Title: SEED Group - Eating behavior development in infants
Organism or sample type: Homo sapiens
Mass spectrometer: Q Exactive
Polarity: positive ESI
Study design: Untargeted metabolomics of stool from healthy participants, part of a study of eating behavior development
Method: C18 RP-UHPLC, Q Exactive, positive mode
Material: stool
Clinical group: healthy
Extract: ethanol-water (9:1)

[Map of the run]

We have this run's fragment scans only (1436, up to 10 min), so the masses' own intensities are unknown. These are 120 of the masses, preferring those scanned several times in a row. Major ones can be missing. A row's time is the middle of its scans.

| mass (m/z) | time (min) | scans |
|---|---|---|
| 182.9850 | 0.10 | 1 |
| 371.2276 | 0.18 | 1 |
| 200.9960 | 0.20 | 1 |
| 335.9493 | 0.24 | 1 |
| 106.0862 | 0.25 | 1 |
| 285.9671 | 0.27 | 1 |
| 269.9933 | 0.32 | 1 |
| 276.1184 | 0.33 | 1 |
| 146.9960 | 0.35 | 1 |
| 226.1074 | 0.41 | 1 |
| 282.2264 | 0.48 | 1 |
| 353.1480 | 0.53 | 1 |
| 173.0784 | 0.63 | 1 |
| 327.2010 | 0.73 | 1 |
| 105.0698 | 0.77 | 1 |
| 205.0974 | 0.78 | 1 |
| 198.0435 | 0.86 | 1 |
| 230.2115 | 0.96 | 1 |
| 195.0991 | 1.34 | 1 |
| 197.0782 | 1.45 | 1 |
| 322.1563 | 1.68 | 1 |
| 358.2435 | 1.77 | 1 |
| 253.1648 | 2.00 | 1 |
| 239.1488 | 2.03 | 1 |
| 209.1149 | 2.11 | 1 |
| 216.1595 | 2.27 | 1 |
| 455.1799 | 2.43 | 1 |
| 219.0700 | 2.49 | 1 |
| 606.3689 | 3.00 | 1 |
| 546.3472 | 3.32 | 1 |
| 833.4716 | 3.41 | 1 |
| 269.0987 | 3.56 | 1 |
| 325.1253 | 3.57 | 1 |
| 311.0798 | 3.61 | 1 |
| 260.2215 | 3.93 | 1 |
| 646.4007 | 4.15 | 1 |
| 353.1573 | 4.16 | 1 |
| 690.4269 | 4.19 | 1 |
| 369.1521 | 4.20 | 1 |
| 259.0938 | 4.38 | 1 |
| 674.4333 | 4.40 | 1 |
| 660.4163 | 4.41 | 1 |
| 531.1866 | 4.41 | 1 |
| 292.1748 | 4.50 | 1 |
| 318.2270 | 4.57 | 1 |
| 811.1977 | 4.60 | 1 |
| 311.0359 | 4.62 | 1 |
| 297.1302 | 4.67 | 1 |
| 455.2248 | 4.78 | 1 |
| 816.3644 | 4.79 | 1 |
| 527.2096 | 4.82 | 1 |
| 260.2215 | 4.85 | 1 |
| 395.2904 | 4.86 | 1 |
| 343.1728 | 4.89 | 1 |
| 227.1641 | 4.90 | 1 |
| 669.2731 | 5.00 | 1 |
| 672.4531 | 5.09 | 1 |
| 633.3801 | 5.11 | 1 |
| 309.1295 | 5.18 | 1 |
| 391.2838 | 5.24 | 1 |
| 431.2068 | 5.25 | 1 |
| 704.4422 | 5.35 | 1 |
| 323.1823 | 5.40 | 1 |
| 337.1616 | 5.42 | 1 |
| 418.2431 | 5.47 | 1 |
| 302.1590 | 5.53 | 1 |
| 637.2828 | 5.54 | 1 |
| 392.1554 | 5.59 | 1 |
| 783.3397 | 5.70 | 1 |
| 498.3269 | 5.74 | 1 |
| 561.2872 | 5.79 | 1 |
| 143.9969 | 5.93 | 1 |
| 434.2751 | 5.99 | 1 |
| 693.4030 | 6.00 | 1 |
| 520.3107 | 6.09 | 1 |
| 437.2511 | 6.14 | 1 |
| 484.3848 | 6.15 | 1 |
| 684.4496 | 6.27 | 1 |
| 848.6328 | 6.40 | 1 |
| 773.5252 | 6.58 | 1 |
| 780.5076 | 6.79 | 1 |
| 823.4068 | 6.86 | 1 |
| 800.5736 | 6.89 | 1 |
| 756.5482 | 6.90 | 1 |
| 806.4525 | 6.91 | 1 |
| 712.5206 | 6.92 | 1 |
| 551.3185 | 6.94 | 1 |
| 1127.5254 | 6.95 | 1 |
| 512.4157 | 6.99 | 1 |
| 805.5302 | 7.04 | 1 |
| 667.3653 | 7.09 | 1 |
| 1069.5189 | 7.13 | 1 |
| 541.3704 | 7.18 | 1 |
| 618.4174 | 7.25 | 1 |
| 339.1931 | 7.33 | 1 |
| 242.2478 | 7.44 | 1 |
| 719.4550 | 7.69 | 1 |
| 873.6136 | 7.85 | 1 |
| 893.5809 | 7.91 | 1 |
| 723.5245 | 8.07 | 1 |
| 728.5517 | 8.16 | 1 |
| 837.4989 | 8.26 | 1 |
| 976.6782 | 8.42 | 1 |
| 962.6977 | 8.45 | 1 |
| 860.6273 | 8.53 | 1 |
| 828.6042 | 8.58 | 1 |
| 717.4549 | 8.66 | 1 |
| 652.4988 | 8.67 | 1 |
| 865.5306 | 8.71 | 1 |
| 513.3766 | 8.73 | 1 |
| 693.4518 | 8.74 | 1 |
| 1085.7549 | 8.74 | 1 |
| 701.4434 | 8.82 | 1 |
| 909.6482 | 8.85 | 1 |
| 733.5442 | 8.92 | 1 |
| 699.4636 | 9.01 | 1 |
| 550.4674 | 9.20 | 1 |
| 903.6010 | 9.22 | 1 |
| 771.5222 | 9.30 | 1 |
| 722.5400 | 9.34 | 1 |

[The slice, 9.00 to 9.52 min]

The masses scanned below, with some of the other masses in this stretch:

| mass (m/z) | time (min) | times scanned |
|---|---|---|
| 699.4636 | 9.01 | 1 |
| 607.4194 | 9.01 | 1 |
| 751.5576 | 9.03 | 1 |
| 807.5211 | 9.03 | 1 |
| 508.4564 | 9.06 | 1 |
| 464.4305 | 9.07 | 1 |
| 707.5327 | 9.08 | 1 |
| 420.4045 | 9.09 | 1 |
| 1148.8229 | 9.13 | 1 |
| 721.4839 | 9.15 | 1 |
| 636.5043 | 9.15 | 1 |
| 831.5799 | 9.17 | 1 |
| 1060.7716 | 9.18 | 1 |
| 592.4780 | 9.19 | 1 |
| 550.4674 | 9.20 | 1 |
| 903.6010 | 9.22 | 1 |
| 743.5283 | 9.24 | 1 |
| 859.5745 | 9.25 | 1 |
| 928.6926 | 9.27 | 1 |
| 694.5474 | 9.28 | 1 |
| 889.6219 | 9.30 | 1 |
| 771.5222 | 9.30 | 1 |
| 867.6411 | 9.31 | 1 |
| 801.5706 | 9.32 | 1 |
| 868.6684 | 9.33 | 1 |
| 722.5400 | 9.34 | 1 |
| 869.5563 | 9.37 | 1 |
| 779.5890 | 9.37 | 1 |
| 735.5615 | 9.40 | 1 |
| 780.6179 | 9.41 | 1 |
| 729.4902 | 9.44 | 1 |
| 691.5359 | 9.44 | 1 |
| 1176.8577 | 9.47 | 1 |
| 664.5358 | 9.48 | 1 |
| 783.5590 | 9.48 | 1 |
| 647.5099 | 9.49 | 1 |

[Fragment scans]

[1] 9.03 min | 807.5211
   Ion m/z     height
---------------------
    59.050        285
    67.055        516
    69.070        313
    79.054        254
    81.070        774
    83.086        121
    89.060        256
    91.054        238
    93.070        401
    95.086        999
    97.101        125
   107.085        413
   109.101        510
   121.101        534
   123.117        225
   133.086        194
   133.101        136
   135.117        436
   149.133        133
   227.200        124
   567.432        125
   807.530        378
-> Ion formula probably C43H76NaO12+.
Annotated peaks: 807.530 = precursor; 227.200 = C14H27O2+; 149.133 = C11H17+; 135.117 = C10H15+; 123.117 = C9H15+; 121.101 = C9H13+; 109.101 = C8H13+; 107.085 = C8H11+; 97.101 = C7H13+; 95.086 = C7H11+; 93.070 = C7H9+; 91.054 = C7H7+; 83.086 = C6H11+; 81.070 = C6H9+; 79.054 = C6H7+; 69.070 = C5H9+; 67.055 = C5H7+; 59.050 = C3H7O+

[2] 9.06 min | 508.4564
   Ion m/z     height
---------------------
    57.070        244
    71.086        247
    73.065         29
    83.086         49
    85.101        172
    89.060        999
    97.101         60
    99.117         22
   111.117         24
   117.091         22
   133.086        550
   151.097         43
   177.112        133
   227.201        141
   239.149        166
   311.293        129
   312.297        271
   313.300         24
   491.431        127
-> [M+NH4]+ of C28H58O6; a weak lead is 2-[2-[2-[2-(2-octadecoxyethoxy)ethoxy]ethoxy]ethoxy]ethanol, CCCCCCCCCCCCCCCCCCOCCOCCOCCOCCOCCO or something close to it.
Candidates for C28H58O6 [M+NH4]+, with the chance of each: 2-[2-[2-[2-(2-octadecoxyethoxy)ethoxy]ethoxy]ethoxy]ethanol, CCCCCCCCCCCCCCCCCCOCCOCCOCCOCCOCCO: 0.35; other: 0.65
Annotated peaks: 491.431 = C28H59O6+ (loss of NH3); 239.149 = C10H23O6+; 227.201 = C14H27O2+; 151.097 = C6H15O4+; 97.101 = C7H13+; 85.101 = C6H13+; 83.086 = C6H11+; 71.086 = C5H11+; 57.070 = C4H9+

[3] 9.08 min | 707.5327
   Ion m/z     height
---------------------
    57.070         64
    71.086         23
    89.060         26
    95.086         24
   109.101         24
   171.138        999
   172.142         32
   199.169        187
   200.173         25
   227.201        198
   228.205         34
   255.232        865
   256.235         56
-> Ion formula probably C38H75O11+.
Candidates for C38H74O11 [M+H]+, with the chance of each: CCCCCCCCCCCCCC(=O)OCCOCCOCCOCCOCCOCCOCCOCCOC(=O)CCCCCCC (in silico): 0.14; other: 0.86
Annotated peaks: 255.232 = C16H31O2+; 227.201 = C14H27O2+; 199.169 = C12H23O2+; 171.138 = C10H19O2+; 57.070 = C4H9+

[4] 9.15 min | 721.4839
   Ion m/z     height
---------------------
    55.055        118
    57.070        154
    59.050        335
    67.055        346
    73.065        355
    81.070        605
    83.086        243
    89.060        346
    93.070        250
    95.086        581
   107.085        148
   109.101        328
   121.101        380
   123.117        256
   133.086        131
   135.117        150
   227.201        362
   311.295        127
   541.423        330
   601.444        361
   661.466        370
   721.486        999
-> Ion C39H70NaO10+, likely [M+Na]+ of C39H70O10; structure open. A better scan would help confirm this.
Annotated peaks: 721.486 = precursor; 541.423 = C33H58NaO4+; 311.295 = C20H39O2+; 227.201 = C14H27O2+; 135.117 = C10H15+; 123.117 = C9H15+; 121.101 = C9H13+; 109.101 = C8H13+; 107.085 = C8H11+; 95.086 = C7H11+; 93.070 = C7H9+; 83.086 = C6H11+; 81.070 = C6H9+; 73.065 = C4H9O+; 67.055 = C5H7+; 59.050 = C3H7O+; 57.070 = C4H9+; 55.055 = C4H7+

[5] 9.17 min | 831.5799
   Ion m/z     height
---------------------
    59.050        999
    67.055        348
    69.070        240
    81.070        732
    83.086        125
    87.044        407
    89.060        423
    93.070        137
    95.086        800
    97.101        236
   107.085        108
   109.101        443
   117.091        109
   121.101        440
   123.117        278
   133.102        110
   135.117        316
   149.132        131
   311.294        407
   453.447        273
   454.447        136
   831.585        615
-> By mass alone: 149.132 C11H17+, 135.117 C10H15+, 123.117 C9H15+, 121.101 C9H13+, 117.091 C6H13O2+, 109.101 C8H13+, 107.085 C8H11+, 97.101 C7H13+, 95.086 C7H11+, 93.070 C7H9+, 89.060 C4H9O2+, 87.044 C4H7O2+, 83.086 C6H11+, 81.070 C6H9+, 69.070 C5H9+, 67.055 C5H7+, 59.050 C3H7O+. Formula: undetermined. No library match.

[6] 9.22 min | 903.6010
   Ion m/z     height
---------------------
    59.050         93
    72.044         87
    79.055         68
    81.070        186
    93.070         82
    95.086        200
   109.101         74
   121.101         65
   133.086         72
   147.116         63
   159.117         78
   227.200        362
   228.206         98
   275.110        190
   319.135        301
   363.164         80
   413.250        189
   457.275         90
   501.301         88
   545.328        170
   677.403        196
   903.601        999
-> By mass alone: 159.117 C12H15+, 121.101 C9H13+, 109.101 C8H13+, 95.086 C7H11+, 93.070 C7H9+, 81.070 C6H9+, 79.055 C6H7+, 72.044 C3H6NO+, 59.050 C3H7O+. Formula: undetermined. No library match.

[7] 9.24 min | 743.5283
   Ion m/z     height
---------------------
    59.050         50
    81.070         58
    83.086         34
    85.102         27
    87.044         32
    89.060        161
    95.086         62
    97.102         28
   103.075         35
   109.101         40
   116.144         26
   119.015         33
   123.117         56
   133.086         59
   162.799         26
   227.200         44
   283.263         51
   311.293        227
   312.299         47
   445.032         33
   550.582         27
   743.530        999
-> By mass alone: 123.117 C9H15+, 116.144 C7H18N+, 109.101 C8H13+, 103.075 C5H11O2+, 97.102 C7H13+, 95.086 C7H11+, 89.060 C4H9O2+, 87.044 C4H7O2+, 85.102 C6H13+, 83.086 C6H11+, 81.070 C6H9+, 59.050 C3H7O+. Formula: undetermined. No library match.

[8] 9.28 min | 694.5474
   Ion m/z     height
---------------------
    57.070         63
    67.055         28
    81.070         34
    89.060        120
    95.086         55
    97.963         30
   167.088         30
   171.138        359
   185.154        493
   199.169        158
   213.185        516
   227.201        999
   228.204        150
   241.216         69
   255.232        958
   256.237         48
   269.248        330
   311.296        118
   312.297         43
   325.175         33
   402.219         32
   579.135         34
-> By mass alone: 171.138 C10H19O2+, 95.086 C7H11+, 89.060 C4H9O2+, 57.070 C4H9+. Formula candidates: C37H76NO10+, score 0.25. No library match.

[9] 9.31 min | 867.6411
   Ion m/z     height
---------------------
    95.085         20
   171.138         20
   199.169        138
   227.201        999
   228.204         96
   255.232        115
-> [M+H]+ of C46H90O14; a weak lead is CCCCCCCCCCCC(=O)OCCOCCOCCOCCOCCOCCOCCOCCOCCOCCOCCOC(=O)CCCCCCCCCCC or something close to it. This ion alone may not settle the call.
Annotated peaks: 255.232 = C16H31O2+; 227.201 = C14H27O2+; 199.169 = C12H23O2+

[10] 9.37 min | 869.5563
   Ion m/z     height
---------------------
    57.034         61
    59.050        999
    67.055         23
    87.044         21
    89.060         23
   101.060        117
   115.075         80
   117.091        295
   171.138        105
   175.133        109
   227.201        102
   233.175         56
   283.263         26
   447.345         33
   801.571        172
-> By mass alone: 171.138 C10H19O2+, 117.091 C6H13O2+, 115.075 C6H11O2+, 101.060 C5H9O2+, 59.050 C3H7O+, 57.034 C3H5O+. Formula: undetermined. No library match.

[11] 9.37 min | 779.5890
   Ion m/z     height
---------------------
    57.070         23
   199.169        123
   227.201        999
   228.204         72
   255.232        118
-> Ion formula probably C42H83O12+. This ion alone may not settle the call.
Annotated peaks: 255.232 = C16H31O2+; 227.201 = C14H27O2+; 199.169 = C12H23O2+

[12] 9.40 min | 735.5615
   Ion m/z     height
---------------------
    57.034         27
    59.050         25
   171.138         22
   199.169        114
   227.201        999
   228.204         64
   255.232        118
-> Ion formula probably C40H79O11+. This ion alone may not settle the call.
Annotated peaks: 255.232 = C16H31O2+; 227.201 = C14H27O2+; 199.169 = C12H23O2+

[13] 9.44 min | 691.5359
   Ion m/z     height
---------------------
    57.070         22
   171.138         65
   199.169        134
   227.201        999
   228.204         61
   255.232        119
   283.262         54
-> Ion formula probably C38H75O10+. This ion alone may not settle the call.
Annotated peaks: 283.262 = C18H35O2+; 255.232 = C16H31O2+; 227.201 = C14H27O2+; 199.169 = C12H23O2+; 171.138 = C10H19O2+

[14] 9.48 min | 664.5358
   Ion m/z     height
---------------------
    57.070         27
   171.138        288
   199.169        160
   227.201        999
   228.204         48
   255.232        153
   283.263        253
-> [M+NH4]+ of C36H70O9; a weak lead is CCCCCCCCCCCCCCCC(=O)OCCOCCOCCOCCOCCOCCOC(=O)CCCCCCC or something close to it.
Candidates for C36H70O9 [M+NH4]+, with the chance of each: CCCCCCCCCCCCCCCC(=O)OCCOCCOCCOCCOCCOCCOC(=O)CCCCCCC: 0.29; CCCCCCCCCCCC(=O)OCCOCCOCCOCCOCCOCCOC(=O)CCCCCCCCCCC: 0.28; CCCCCCCCCCCCCC(=O)OCCOCCOCCOCCOCCOCCOC(=O)CCCCCCCCC (in silico): 0.04; other: 0.39
Annotated peaks: 283.263 = C18H35O2+; 255.232 = C16H31O2+; 227.201 = C14H27O2+; 199.169 = C12H23O2+; 171.138 = C10H19O2+

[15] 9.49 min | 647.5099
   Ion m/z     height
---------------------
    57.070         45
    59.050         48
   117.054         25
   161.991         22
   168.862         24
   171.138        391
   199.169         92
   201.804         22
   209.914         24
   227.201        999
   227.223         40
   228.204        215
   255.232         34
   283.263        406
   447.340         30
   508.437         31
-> Comes out with scan 14, and the two masses fit one molecule, C36H70O9, as [M+NH4]+ there and [M+H]+ here. The ion is then C36H71O9+.
Annotated peaks: 283.263 = C18H35O2+; 227.201 = C14H27O2+; 199.169 = C12H23O2+; 171.138 = C10H19O2+; 59.050 = C3H7O+; 57.070 = C4H9+

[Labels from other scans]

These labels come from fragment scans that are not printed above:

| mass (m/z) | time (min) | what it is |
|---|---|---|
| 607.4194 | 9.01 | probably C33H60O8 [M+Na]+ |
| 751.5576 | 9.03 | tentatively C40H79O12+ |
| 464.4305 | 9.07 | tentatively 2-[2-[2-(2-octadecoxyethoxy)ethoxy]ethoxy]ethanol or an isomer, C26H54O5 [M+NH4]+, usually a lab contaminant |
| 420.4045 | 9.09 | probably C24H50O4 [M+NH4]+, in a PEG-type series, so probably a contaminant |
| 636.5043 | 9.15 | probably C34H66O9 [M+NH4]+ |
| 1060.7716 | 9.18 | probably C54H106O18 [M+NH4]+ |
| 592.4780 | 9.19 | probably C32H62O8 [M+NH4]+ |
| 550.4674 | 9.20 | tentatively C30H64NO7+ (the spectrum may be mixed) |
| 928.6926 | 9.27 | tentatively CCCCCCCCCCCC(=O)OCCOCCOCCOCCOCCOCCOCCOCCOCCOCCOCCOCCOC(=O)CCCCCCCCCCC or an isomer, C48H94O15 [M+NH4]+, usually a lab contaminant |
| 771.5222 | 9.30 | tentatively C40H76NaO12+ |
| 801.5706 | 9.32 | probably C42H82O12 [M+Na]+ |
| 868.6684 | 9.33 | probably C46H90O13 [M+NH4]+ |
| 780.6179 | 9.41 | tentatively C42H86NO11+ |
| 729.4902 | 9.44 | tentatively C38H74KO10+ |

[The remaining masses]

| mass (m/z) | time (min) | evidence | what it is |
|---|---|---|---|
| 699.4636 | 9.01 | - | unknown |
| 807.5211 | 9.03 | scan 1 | tentatively C43H76NaO12+ |
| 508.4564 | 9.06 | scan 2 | tentatively 2-[2-[2-[2-(2-octadecoxyethoxy)ethoxy]ethoxy]ethoxy]ethanol or an isomer, C28H58O6 [M+NH4]+, usually a lab contaminant |
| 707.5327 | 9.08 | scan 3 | tentatively C38H75O11+ |
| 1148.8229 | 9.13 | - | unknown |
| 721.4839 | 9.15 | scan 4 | probably C39H70O10 [M+Na]+ |
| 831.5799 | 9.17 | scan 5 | unknown |
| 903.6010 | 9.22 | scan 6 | unknown |
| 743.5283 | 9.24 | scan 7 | unknown |
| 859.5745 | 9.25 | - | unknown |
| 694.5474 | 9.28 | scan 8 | unknown |
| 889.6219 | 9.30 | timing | probably [M+Na]+ of the molecule that gives 867.6411 (C46H90O14), usually a lab contaminant |
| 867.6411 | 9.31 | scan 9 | tentatively CCCCCCCCCCCC(=O)OCCOCCOCCOCCOCCOCCOCCOCCOCCOCCOCCOC(=O)CCCCCCCCCCC or an isomer, C46H90O14 [M+H]+, usually a lab contaminant |
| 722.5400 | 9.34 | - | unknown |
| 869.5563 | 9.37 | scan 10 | unknown |
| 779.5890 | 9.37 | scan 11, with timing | probably [M+H]+ of the molecule that gives 801.5706 (C42H82O12) |
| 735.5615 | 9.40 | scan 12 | tentatively C40H79O11+ |
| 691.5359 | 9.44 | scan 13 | tentatively C38H75O10+ |
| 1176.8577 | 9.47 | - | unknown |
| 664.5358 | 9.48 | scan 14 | tentatively CCCCCCCCCCCCCCCC(=O)OCCOCCOCCOCCOCCOCCOC(=O)CCCCCCC or an isomer, C36H70O9 [M+NH4]+, usually a lab contaminant |
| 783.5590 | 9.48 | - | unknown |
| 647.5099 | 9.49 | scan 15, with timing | probably [M+H]+ of the molecule that gives 664.5358 (C36H70O9), usually a lab contaminant |

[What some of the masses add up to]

- At 9.31 min, 2 masses probably come from one molecule, tentatively CCCCCCCCCCCC(=O)OCCOCCOCCOCCOCCOCCOCCOCCOCCOCCOCCOC(=O)CCCCCCCCCCC or an isomer (C46H90O14), usually a lab contaminant: 867.6411 [M+H]+ and 889.6219 [M+Na]+.
- At 9.32 min, 2 masses probably come from one molecule, C42H82O12: 801.5706 [M+Na]+ and 779.5890 [M+H]+.
- At 9.48 min, 2 masses probably come from one molecule, tentatively CCCCCCCCCCCCCCCC(=O)OCCOCCOCCOCCOCCOCCOC(=O)CCCCCCC or an isomer (C36H70O9), usually a lab contaminant: 664.5358 [M+NH4]+ and 647.5099 [M+H]+.